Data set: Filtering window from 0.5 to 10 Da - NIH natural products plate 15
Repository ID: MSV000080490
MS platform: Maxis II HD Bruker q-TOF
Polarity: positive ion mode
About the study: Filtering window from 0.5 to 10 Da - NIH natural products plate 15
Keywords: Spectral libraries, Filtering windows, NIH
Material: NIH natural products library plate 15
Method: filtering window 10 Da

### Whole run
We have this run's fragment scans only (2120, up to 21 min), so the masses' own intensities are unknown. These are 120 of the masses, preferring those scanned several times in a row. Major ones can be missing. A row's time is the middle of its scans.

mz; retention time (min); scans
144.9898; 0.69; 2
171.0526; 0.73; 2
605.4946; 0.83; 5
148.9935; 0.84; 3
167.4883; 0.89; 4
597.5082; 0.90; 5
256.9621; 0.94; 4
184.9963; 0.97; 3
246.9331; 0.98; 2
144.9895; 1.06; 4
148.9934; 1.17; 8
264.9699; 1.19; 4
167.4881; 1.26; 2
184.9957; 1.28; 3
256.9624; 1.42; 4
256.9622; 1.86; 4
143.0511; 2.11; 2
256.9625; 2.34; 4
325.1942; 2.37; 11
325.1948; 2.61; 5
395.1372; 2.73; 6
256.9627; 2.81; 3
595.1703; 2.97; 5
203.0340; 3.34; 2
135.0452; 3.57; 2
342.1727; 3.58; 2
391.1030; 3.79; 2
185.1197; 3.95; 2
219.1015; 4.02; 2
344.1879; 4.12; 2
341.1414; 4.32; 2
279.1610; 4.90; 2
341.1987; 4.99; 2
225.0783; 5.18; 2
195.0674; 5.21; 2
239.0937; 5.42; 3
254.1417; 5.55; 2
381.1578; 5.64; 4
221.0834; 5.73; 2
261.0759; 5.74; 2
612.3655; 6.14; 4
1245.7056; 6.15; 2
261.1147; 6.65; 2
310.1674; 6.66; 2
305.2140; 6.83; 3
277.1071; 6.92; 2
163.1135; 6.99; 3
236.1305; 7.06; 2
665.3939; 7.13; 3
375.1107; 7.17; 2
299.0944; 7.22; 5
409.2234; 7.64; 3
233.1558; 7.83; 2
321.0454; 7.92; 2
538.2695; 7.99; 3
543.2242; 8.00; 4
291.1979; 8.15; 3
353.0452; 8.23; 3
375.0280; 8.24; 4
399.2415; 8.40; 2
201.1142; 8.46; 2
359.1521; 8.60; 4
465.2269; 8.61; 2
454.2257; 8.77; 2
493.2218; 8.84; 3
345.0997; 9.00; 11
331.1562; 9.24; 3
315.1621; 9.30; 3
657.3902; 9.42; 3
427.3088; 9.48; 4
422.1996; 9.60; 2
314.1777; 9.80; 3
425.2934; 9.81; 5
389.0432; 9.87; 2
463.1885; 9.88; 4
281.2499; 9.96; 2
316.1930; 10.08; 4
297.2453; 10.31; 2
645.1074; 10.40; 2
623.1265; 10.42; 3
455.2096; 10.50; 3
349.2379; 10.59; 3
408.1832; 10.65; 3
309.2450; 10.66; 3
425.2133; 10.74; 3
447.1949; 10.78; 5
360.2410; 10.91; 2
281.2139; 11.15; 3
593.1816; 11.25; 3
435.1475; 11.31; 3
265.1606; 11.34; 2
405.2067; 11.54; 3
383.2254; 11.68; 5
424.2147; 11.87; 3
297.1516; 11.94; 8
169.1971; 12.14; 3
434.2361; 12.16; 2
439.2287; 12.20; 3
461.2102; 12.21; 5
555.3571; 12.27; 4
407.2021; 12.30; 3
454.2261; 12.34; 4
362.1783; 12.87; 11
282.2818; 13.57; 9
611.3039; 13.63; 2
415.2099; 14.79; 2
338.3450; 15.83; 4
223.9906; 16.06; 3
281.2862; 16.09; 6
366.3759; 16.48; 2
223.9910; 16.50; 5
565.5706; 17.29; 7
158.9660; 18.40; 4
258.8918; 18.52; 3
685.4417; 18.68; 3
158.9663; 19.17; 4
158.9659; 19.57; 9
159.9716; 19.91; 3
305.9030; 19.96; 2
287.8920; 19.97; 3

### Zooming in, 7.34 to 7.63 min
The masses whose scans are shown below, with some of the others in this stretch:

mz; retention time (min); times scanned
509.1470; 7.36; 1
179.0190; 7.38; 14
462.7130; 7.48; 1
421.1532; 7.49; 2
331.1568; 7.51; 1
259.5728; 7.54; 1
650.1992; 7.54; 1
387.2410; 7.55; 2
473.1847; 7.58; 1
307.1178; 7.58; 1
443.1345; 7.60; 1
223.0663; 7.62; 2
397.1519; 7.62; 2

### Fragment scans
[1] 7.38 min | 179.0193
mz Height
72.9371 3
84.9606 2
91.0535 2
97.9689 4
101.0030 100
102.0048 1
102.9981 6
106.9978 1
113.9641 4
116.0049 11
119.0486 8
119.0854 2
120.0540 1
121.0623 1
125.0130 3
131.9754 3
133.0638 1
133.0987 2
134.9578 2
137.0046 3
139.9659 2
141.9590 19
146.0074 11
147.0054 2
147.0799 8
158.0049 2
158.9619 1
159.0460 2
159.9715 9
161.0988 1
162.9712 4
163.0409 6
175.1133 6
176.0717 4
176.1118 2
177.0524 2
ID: Tentative composition C4H12NaO2S2+. A better scan would help confirm this. Confidence 0.90.
Peak assignments: 101.0030 C2H6NaOS+ (C2H6OS lost)

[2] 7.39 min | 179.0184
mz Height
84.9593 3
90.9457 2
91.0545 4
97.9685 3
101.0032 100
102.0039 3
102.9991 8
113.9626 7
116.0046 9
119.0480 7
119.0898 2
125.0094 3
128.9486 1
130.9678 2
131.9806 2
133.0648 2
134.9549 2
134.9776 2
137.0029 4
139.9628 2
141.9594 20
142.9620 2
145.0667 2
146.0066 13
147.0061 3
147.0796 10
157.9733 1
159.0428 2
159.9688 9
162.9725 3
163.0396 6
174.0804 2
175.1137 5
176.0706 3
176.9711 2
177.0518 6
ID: Ion formula C4H12NaO2S2+; adduct and structure open. A better scan would help confirm this. Confidence 0.91.
Peak assignments: 101.0032 C2H6NaOS+ (C2H6OS lost)

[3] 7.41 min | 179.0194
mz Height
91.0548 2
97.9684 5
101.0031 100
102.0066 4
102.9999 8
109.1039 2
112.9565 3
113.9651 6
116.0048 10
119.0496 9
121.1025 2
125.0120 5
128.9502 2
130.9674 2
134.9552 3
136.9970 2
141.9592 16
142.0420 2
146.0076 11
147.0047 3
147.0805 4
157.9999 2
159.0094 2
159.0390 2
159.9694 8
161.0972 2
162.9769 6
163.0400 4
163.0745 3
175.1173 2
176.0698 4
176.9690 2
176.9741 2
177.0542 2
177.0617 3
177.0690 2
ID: Ion formula C4H12NaO2S2+; adduct and structure open. A better scan would help confirm this. Confidence 0.91.
Peak assignments: 101.0031 C2H6NaOS+ (C2H6OS lost)

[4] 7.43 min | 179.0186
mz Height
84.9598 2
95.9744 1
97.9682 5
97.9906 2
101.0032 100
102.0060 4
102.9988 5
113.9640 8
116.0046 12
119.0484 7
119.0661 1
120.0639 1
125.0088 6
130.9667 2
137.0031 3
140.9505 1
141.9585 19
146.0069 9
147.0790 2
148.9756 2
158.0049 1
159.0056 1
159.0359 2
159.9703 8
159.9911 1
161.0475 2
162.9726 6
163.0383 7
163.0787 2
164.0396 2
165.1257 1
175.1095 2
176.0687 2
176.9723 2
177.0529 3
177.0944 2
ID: Ion formula C4H12NaO2S2+; adduct and structure open. A better scan would help confirm this. Confidence 0.91.
Peak assignments: 101.0032 C2H6NaOS+ (C2H6OS lost); 125.0088 C3H9OS2+ (CH3NaO lost)

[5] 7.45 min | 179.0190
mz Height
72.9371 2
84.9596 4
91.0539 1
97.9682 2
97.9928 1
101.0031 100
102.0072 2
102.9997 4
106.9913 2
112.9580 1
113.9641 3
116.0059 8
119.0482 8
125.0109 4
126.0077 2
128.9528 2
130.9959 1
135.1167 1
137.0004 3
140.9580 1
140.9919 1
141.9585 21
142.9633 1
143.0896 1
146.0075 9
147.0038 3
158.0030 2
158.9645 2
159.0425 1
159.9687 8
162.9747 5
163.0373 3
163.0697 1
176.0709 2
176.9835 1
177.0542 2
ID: Ion formula C4H12NaO2S2+; adduct and structure open. A better scan would help confirm this. Confidence 0.91.
Peak assignments: 101.0031 C2H6NaOS+ (C2H6OS lost)

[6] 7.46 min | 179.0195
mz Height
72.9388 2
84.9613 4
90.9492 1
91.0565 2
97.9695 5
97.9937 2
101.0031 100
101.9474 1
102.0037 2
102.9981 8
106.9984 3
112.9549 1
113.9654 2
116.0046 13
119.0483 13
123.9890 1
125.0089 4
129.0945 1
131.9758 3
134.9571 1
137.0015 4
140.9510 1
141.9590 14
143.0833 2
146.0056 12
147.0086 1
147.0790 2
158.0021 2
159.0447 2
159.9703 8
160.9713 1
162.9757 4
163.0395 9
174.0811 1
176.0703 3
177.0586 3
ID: Ion formula C4H12NaO2S2+; adduct and structure open. A better scan would help confirm this. Confidence 0.90.
Peak assignments: 101.0031 C2H6NaOS+ (C2H6OS lost)

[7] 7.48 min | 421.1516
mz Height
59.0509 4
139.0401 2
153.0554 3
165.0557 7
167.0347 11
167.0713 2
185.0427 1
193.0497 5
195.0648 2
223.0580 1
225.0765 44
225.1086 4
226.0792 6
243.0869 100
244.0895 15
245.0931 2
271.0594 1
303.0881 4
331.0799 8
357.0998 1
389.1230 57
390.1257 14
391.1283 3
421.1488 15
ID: [M+H]+ of methyl 3,5-dimethoxy-2-[5-methoxy-6-(2-methoxypropyl)-4-oxopyran-3-carbonyl]benzoate (C21H24O9); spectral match. COC(=O)c1cc(OC)cc(OC)c1C(=O)c1coc(CC(C)OC)c(OC)c1=O No standard was run, so an isomer is possible.
Peak assignments: 139.0401 C7H7O3+; 153.0554 C8H9O3+; 165.0557 C9H9O3+; 167.0347 C8H7O4+; 167.0713 C9H11O3+; 193.0497 C10H9O4+; 195.0648 C10H11O4+; 225.0765 C11H13O5+; 243.0869 C11H15O6+; 271.0594 C15H11O5+; 303.0881 C16H15O6+; 389.1230 C20H21O8+ (CH4O lost); 421.1488 C21H25O9+ (precursor)

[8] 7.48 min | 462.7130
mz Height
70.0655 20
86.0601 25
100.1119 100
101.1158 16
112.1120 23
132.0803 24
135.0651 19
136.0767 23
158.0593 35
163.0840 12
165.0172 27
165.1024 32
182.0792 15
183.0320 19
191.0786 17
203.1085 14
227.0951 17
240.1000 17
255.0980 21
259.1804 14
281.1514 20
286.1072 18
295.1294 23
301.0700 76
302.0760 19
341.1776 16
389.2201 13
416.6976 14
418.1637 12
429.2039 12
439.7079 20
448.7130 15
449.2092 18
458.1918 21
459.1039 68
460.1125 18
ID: Small ions: 136.0767 C8H10NO+, 132.0803 C9H10N+, 112.1120 C7H14N+, 100.1119 C6H14N+, 86.0601 C4H8NO+, 70.0655 C4H8N+. No formula scored well. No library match.

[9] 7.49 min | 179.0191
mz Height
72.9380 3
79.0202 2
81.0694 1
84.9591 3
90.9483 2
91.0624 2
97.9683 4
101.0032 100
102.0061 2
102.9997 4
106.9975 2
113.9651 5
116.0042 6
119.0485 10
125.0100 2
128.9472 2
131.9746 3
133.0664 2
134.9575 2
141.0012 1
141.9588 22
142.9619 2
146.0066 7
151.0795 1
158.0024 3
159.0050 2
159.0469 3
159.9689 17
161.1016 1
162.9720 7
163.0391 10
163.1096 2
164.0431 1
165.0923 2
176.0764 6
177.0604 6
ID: Ion formula C4H12NaO2S2+; adduct and structure open. A better scan would help confirm this. Confidence 0.91.
Peak assignments: 101.0032 C2H6NaOS+ (C2H6OS lost)

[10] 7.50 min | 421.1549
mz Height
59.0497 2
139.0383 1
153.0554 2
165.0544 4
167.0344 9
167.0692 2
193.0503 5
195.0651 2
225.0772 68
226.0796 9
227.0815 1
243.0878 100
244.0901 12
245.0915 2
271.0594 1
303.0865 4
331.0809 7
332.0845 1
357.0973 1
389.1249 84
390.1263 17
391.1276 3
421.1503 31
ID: Likely COC(=O)c1cc(OC)cc(OC)c1C(=O)c1coc(CC(C)OC)c(OC)c1=O (C21H24O9, [M+H]+). Confidence 0.89. Likely class: Organooxygen compounds.
Candidates for C21H24O9 [M+H]+, with the chance of each: COC(=O)c1cc(OC)cc(OC)c1C(=O)c1coc(CC(C)OC)c(OC)c1=O, p=0.89; none of these, p=0.11
Peak assignments: 165.0544 C9H9O3+; 167.0344 C8H7O4+; 193.0503 C10H9O4+; 225.0772 C11H13O5+; 243.0878 C11H15O6+; 331.0809 C17H15O7+ (C4H10O2 lost); 389.1249 C20H21O8+ (CH4O lost); 421.1503 C21H25O9+ (precursor)

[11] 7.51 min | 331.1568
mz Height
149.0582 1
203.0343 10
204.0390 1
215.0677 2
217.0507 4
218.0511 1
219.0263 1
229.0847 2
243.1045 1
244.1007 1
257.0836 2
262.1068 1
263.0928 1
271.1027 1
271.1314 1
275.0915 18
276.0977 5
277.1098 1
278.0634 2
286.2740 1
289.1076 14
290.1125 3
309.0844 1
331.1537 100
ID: Likely formula C19H22O5 ([M+H]+, ion C19H23O5+). A better scan would help confirm this. Confidence 0.74.
Candidates for C19H22O5 [M+H]+, with the chance of each: COc1cc(CCCOC(=O)CCc2ccc(O)cc2)ccc1O, p=0.13; none of these, p=0.87
Peak assignments: 203.0343 C11H7O4+; 217.0507 C12H9O4+; 275.0915 C15H15O5+ (C4H8 lost); 289.1076 C16H17O5+ (C3H6 lost); 331.1537 C19H23O5+ (precursor)

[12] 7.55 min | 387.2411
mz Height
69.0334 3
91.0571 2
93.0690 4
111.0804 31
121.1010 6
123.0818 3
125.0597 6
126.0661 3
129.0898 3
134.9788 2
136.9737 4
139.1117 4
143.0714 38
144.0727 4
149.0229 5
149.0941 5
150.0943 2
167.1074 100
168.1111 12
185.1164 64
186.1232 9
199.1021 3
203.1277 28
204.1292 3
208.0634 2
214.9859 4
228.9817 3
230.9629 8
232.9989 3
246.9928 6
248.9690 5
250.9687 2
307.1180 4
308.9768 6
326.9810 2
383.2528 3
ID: Likely CC(O)CC1CCC(C(C)C(=O)OC(C)CC2CCC(C(C)C(=O)O)O2)O1 (C20H34O7, [M+H]+). Confidence 0.73. Likely class: Carboxylic acids and derivatives.
Candidates for C20H34O7 [M+H]+, with the chance of each: CC(O)CC1CCC(C(C)C(=O)OC(C)CC2CCC(C(C)C(=O)O)O2)O1, p=0.73; none of these, p=0.27
Peak assignments: 111.0804 C7H11O+; 121.1010 C9H13+; 125.0597 C7H9O2+; 143.0714 C7H11O3+ (*C1CCC(C(C)C(=O)O)O1); 149.0229 C8H5O3+; 167.1074 C10H15O2+; 203.1277 C10H19O4+

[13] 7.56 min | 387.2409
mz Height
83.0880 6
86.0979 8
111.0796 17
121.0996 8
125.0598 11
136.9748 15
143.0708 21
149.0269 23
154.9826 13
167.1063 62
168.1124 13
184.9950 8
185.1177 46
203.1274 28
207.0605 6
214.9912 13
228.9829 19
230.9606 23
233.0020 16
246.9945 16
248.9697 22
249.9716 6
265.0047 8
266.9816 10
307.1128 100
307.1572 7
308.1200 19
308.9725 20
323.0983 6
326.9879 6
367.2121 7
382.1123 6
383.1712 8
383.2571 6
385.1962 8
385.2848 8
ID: Ion formula C20H35O7+; adduct and structure open. Some main peaks are unassigned, so the spectrum may be mixed.

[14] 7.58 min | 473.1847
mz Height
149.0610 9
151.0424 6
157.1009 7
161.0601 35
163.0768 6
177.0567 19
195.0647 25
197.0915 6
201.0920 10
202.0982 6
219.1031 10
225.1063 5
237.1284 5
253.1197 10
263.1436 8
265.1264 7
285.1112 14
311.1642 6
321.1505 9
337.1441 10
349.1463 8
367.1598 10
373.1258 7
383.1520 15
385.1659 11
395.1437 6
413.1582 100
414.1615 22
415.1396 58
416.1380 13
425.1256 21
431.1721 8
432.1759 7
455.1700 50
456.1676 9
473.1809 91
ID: Mass differences fit H2O to 455.1700. Small ions: 157.1009 C12H13+. No formula scored well. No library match.

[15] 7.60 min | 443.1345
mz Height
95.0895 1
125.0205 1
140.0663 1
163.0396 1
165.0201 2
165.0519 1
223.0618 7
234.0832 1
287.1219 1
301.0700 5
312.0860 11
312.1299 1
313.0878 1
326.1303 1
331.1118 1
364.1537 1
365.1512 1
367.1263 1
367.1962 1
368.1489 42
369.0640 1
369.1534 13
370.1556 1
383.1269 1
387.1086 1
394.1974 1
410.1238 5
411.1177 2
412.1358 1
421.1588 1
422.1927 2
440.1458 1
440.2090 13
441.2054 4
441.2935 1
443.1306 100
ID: Tentatively COC(=O)c1cc(OC)cc(OC)c1C(=O)c1coc(CC(C)OC)c(OC)c1=O (C21H24O9, [M+Na]+). Another ion of the same compound would help confirm this. Confidence 0.56.
Peak assignments: 312.0860 C14H16O8+•; 443.1306 C21H24NaO9+ (precursor)

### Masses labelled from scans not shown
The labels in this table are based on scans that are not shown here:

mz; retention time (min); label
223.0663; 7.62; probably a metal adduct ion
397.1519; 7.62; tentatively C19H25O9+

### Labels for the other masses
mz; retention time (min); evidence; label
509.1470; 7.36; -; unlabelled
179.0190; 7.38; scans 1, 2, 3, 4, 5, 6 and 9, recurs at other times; tentatively C4H12NaO2S2+ (perhaps background, or a peak's tail)
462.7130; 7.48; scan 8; unlabelled
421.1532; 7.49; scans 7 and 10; putatively methyl 3,5-dimethoxy-2-[5-methoxy-6-(2-methoxypropyl)-4-oxopyran-3-carbonyl]benzoate, C21H24O9 [M+H]+
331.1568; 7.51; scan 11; probably C19H22O5 [M+H]+
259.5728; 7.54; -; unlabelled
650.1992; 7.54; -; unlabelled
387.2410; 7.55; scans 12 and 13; likely CC(O)CC1CCC(C(C)C(=O)OC(C)CC2CCC(C(C)C(=O)O)O2)O1, C20H34O7 [M+H]+
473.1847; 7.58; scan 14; unlabelled
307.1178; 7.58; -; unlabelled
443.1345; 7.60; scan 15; tentatively COC(=O)c1cc(OC)cc(OC)c1C(=O)c1coc(CC(C)OC)c(OC)c1=O, C21H24O9 [M+Na]+